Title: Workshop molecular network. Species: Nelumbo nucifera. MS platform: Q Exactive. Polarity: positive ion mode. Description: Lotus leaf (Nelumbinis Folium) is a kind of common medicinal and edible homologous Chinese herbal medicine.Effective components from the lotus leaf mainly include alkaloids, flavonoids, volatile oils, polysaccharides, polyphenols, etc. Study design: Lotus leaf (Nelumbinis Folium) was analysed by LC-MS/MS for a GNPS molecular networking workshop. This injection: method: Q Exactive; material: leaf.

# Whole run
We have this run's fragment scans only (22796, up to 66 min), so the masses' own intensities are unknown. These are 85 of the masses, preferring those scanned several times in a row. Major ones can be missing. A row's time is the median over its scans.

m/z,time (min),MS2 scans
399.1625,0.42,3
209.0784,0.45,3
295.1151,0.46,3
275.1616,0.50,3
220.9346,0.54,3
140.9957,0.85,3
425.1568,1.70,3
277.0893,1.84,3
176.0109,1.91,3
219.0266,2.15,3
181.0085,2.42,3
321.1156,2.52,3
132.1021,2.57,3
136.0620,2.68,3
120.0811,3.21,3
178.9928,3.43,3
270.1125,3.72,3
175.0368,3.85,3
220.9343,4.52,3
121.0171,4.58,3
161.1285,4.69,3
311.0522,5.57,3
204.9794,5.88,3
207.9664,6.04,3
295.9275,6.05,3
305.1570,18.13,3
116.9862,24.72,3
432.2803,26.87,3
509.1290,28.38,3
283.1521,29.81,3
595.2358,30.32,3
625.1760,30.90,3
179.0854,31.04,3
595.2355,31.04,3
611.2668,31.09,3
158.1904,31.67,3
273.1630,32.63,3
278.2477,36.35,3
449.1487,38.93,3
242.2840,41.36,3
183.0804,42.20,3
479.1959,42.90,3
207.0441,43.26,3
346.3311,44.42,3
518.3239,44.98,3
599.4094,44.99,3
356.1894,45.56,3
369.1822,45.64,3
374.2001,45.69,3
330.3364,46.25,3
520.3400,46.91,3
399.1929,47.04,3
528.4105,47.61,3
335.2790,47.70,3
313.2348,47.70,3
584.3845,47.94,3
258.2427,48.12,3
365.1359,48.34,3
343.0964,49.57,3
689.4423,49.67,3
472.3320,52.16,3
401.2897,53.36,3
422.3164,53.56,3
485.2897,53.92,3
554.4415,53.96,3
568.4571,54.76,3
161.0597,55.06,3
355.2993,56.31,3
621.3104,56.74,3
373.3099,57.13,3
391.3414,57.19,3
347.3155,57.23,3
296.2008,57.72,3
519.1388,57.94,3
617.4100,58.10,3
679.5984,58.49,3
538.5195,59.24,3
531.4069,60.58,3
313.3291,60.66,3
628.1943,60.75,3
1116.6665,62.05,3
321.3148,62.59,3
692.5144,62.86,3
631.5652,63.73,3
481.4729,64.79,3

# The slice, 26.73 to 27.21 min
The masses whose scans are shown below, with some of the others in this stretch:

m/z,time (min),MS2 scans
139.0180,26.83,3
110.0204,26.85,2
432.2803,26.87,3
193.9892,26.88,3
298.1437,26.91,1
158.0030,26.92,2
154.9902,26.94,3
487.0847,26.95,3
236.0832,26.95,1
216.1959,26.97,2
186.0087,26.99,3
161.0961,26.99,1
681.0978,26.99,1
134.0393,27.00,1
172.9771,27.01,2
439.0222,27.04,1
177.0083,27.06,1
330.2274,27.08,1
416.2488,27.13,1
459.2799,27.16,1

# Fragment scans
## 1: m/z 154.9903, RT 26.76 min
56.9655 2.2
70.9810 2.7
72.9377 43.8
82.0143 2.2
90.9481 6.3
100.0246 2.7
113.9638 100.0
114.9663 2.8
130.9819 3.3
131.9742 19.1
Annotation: Likely inorganic or metal-containing ion. Estimated probability 0.80.

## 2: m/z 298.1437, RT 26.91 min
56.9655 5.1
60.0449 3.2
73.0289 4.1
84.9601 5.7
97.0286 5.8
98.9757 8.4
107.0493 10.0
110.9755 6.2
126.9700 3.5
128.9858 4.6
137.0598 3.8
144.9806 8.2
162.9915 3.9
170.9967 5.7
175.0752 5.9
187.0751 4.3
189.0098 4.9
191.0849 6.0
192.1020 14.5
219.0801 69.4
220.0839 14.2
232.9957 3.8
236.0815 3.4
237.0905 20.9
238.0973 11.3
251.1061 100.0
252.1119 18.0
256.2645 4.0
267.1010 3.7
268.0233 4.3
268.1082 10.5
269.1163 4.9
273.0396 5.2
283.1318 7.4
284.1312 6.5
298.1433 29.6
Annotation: Ion C18H20NO3+, likely [M+H]+ of C18H19NO3; structure open. Estimated probability 0.98. Likely class: Aporphines.
Annotated peaks:
73.0289 = C3H5O2+
97.0286 = C5H5O2+
107.0493 = C7H7O+
175.0752 = C11H11O2+
187.0751 = C12H11O2+
191.0849 = C15H11+
192.1020 = C11H14NO2+
219.0801 = C16H11O+
237.0905 = C16H13O2+ (loss of C2H7NO)
251.1061 = C17H15O2+ (loss of CH5NO)
298.1433 = precursor

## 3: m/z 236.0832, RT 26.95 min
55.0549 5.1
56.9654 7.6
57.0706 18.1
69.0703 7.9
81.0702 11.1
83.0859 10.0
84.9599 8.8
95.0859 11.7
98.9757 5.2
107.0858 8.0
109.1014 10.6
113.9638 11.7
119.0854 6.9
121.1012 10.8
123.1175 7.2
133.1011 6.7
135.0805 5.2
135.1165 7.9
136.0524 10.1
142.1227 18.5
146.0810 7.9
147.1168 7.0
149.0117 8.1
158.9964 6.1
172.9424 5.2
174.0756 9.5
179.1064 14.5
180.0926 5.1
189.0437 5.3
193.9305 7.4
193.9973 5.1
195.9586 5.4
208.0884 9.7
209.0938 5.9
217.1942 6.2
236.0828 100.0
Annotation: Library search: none. No formula scored well. Losses from the precursor: CO to 208.0884. By mass alone: 147.1168 C11H15+, 135.0805 C9H11O+, 133.1011 C10H13+, 121.1012 C9H13+, 119.0854 C9H11+, 109.1014 C8H13+, 107.0858 C8H11+, 95.0859 C7H11+, 83.0859 C6H11+, 81.0702 C6H9+, 69.0703 C5H9+.

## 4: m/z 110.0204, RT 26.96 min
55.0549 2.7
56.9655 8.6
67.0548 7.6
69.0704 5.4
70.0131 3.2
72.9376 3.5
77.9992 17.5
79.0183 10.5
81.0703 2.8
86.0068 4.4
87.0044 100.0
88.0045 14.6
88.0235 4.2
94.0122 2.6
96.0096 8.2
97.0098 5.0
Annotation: Likely inorganic or metal-containing ion. A better scan would help confirm this. Estimated probability 0.89.

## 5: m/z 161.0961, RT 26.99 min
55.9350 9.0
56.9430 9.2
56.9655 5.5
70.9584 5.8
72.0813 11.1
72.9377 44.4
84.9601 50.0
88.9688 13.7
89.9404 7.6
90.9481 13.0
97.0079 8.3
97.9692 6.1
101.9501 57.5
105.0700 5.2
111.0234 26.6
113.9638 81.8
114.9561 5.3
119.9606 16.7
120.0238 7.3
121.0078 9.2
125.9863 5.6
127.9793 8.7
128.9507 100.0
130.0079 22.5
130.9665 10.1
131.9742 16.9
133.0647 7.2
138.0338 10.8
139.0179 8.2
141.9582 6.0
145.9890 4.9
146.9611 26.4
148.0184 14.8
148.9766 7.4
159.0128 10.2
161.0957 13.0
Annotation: Tentative composition C11H13O+. The call may need more than this one scan. Much of the strong signal is not assigned to this ion.

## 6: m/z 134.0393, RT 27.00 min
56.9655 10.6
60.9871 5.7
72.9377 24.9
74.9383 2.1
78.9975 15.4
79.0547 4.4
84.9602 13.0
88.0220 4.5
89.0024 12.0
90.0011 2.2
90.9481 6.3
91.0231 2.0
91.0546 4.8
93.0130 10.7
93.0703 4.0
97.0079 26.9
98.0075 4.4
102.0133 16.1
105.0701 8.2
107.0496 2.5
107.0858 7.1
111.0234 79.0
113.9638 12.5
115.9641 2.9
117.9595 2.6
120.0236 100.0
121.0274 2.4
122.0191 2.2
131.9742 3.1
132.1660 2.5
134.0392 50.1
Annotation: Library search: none. No formula scored well. Losses from the precursor: CH4O to 102.0133.

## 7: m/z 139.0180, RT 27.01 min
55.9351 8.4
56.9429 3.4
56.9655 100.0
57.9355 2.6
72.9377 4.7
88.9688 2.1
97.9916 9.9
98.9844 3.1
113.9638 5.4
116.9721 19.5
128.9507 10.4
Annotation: Likely inorganic or metal-containing ion. Estimated probability 0.80.

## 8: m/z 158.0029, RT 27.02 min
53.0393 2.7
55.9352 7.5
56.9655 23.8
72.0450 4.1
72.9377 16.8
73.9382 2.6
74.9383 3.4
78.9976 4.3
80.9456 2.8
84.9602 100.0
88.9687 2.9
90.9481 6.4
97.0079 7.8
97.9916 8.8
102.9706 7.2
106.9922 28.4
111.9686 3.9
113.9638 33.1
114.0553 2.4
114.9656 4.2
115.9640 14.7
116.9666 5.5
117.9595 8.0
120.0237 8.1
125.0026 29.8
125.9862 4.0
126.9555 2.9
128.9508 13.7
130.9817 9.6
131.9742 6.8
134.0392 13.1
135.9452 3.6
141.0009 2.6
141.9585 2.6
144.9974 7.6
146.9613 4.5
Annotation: Likely inorganic or metal-containing ion. Estimated probability 0.80.

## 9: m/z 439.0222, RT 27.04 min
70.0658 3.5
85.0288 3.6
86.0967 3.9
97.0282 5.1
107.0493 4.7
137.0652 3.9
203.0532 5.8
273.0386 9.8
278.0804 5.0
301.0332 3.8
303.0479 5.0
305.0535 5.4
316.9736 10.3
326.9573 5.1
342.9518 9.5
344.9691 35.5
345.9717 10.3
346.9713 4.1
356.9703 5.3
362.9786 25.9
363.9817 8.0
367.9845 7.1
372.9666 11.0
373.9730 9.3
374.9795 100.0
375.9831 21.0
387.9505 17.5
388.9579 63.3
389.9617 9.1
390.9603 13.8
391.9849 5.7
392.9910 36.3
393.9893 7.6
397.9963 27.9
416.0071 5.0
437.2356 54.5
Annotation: Likely inorganic or metal-containing ion. Estimated probability 0.80.

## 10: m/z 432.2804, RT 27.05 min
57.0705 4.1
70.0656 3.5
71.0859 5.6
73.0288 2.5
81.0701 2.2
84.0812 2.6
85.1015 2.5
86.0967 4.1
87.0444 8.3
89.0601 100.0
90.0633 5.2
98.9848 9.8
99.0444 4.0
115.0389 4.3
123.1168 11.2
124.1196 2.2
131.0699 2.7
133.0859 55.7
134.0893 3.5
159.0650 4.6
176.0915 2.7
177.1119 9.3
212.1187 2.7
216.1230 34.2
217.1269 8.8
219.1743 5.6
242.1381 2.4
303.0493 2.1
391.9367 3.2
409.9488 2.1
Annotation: The ion is C18H42NO10+. Estimated probability 0.93. Likely class: Organooxygen compounds.
Annotated peaks:
57.0705 = C4H9+
71.0859 = C5H11+
87.0444 = C4H7O2+
89.0601 = C4H9O2+
99.0444 = C5H7O2+
115.0389 = C5H7O3+
123.1168 = C9H15+
133.0859 = C6H13O3+
159.0650 = C7H11O4+
177.1119 = C8H17O4+
216.1230 = C10H18NO4+
219.1743 = C15H23O+

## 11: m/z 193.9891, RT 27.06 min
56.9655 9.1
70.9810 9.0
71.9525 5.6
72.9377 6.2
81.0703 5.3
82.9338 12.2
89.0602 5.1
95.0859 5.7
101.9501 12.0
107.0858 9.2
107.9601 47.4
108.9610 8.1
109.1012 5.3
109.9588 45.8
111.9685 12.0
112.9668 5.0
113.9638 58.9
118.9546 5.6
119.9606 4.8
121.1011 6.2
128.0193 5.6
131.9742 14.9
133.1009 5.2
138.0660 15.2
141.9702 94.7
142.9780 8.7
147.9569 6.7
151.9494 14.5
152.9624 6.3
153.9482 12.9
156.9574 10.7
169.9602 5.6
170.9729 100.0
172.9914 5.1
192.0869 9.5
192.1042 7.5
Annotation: Likely inorganic or metal-containing ion. Estimated probability 0.80.

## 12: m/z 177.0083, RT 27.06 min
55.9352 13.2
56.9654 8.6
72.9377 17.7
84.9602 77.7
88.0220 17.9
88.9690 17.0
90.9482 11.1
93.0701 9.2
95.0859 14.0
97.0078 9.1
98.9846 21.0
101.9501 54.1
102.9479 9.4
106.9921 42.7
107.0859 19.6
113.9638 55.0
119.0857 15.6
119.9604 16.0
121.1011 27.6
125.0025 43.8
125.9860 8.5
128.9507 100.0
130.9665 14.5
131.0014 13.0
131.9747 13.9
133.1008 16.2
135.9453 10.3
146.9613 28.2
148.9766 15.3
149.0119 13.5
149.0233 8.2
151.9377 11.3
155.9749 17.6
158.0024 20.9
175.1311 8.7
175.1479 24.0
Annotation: Likely inorganic or metal-containing ion. Estimated probability 0.80.

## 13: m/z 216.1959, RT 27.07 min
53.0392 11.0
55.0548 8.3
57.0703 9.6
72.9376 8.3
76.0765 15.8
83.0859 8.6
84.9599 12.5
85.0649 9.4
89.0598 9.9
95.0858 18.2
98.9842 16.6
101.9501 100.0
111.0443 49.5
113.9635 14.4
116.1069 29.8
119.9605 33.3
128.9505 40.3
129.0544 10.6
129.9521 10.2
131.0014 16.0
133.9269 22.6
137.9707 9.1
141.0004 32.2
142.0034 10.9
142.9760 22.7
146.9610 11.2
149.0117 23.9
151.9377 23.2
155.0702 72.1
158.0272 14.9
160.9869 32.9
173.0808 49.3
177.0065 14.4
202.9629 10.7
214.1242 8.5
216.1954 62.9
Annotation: Tentative composition C12H26NO2+. Much of the strong signal is not assigned to this ion.

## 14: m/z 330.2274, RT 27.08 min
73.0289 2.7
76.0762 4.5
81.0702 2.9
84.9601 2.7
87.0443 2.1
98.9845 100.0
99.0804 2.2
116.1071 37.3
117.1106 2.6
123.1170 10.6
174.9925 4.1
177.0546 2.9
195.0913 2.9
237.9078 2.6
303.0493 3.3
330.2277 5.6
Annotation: Tentative composition C17H32NO5+. Much of the strong signal is not assigned to this ion.

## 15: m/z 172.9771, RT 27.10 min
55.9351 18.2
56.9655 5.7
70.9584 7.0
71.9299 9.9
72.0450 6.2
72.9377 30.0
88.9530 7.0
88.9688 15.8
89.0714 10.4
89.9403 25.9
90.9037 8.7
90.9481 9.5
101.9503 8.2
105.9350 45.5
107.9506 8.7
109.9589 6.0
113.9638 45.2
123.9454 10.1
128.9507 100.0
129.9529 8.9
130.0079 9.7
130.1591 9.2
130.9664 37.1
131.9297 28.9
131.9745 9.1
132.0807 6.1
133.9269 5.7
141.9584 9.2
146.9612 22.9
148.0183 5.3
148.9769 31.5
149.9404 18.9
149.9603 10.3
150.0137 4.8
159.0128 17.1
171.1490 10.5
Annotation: Likely inorganic or metal-containing ion. Estimated probability 0.80.

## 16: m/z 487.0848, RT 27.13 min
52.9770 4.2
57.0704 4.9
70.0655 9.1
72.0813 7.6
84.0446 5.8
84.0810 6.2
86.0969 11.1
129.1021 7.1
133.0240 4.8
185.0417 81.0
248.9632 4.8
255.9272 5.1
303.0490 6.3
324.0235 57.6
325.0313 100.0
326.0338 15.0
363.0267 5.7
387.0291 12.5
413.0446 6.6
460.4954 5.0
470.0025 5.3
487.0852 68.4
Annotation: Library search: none. No formula scored well. By mass alone: 129.1021 C6H13N2O+, 86.0969 C5H12N+, 84.0810 C5H10N+, 84.0446 C4H6NO+, 72.0813 C4H10N+, 70.0655 C4H8N+.

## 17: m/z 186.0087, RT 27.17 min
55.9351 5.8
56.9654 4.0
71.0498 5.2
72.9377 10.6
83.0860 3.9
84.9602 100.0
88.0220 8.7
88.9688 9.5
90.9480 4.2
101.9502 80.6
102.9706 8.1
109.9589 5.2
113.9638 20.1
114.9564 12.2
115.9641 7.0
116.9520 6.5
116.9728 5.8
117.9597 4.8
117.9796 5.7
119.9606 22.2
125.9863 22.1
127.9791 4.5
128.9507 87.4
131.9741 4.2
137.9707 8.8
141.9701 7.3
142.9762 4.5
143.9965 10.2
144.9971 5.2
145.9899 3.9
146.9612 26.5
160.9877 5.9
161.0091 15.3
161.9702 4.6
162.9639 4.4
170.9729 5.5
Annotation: Likely inorganic or metal-containing ion. Estimated probability 0.80.

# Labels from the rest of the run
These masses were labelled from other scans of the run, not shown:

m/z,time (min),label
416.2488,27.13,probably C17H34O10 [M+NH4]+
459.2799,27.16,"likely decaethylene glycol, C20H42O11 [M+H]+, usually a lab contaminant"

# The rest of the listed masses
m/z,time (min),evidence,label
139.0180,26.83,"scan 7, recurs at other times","probably an inorganic or metal-containing ion (perhaps background, or a peak's tail)"
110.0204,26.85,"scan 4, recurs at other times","probably an inorganic or metal-containing ion (perhaps background, or a peak's tail)"
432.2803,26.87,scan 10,C18H42NO10+
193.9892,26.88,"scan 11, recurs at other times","probably an inorganic or metal-containing ion (perhaps background, or a peak's tail)"
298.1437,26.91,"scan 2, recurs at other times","probably C18H19NO3 [M+H]+ (perhaps background, or a peak's tail)"
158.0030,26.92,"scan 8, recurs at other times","probably an inorganic or metal-containing ion (perhaps background, or a peak's tail)"
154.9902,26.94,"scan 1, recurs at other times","probably an inorganic or metal-containing ion (perhaps background, or a peak's tail)"
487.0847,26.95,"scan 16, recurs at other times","unknown (perhaps background, or a peak's tail)"
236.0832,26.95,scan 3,unknown
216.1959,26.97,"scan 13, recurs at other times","tentatively C12H26NO2+ (the spectrum may be mixed) (perhaps background, or a peak's tail)"
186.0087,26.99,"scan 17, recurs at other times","probably an inorganic or metal-containing ion (perhaps background, or a peak's tail)"
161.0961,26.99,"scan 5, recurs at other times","tentatively C11H13O+ (the spectrum may be mixed) (perhaps background, or a peak's tail)"
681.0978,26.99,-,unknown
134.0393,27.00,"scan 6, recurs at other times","unknown (perhaps background, or a peak's tail)"
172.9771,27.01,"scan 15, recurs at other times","probably an inorganic or metal-containing ion (perhaps background, or a peak's tail)"
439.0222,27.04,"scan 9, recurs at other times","probably an inorganic or metal-containing ion (perhaps background, or a peak's tail)"
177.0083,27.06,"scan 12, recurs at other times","probably an inorganic or metal-containing ion (perhaps background, or a peak's tail)"
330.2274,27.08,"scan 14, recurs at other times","tentatively C17H32NO5+ (the spectrum may be mixed) (perhaps background, or a peak's tail)"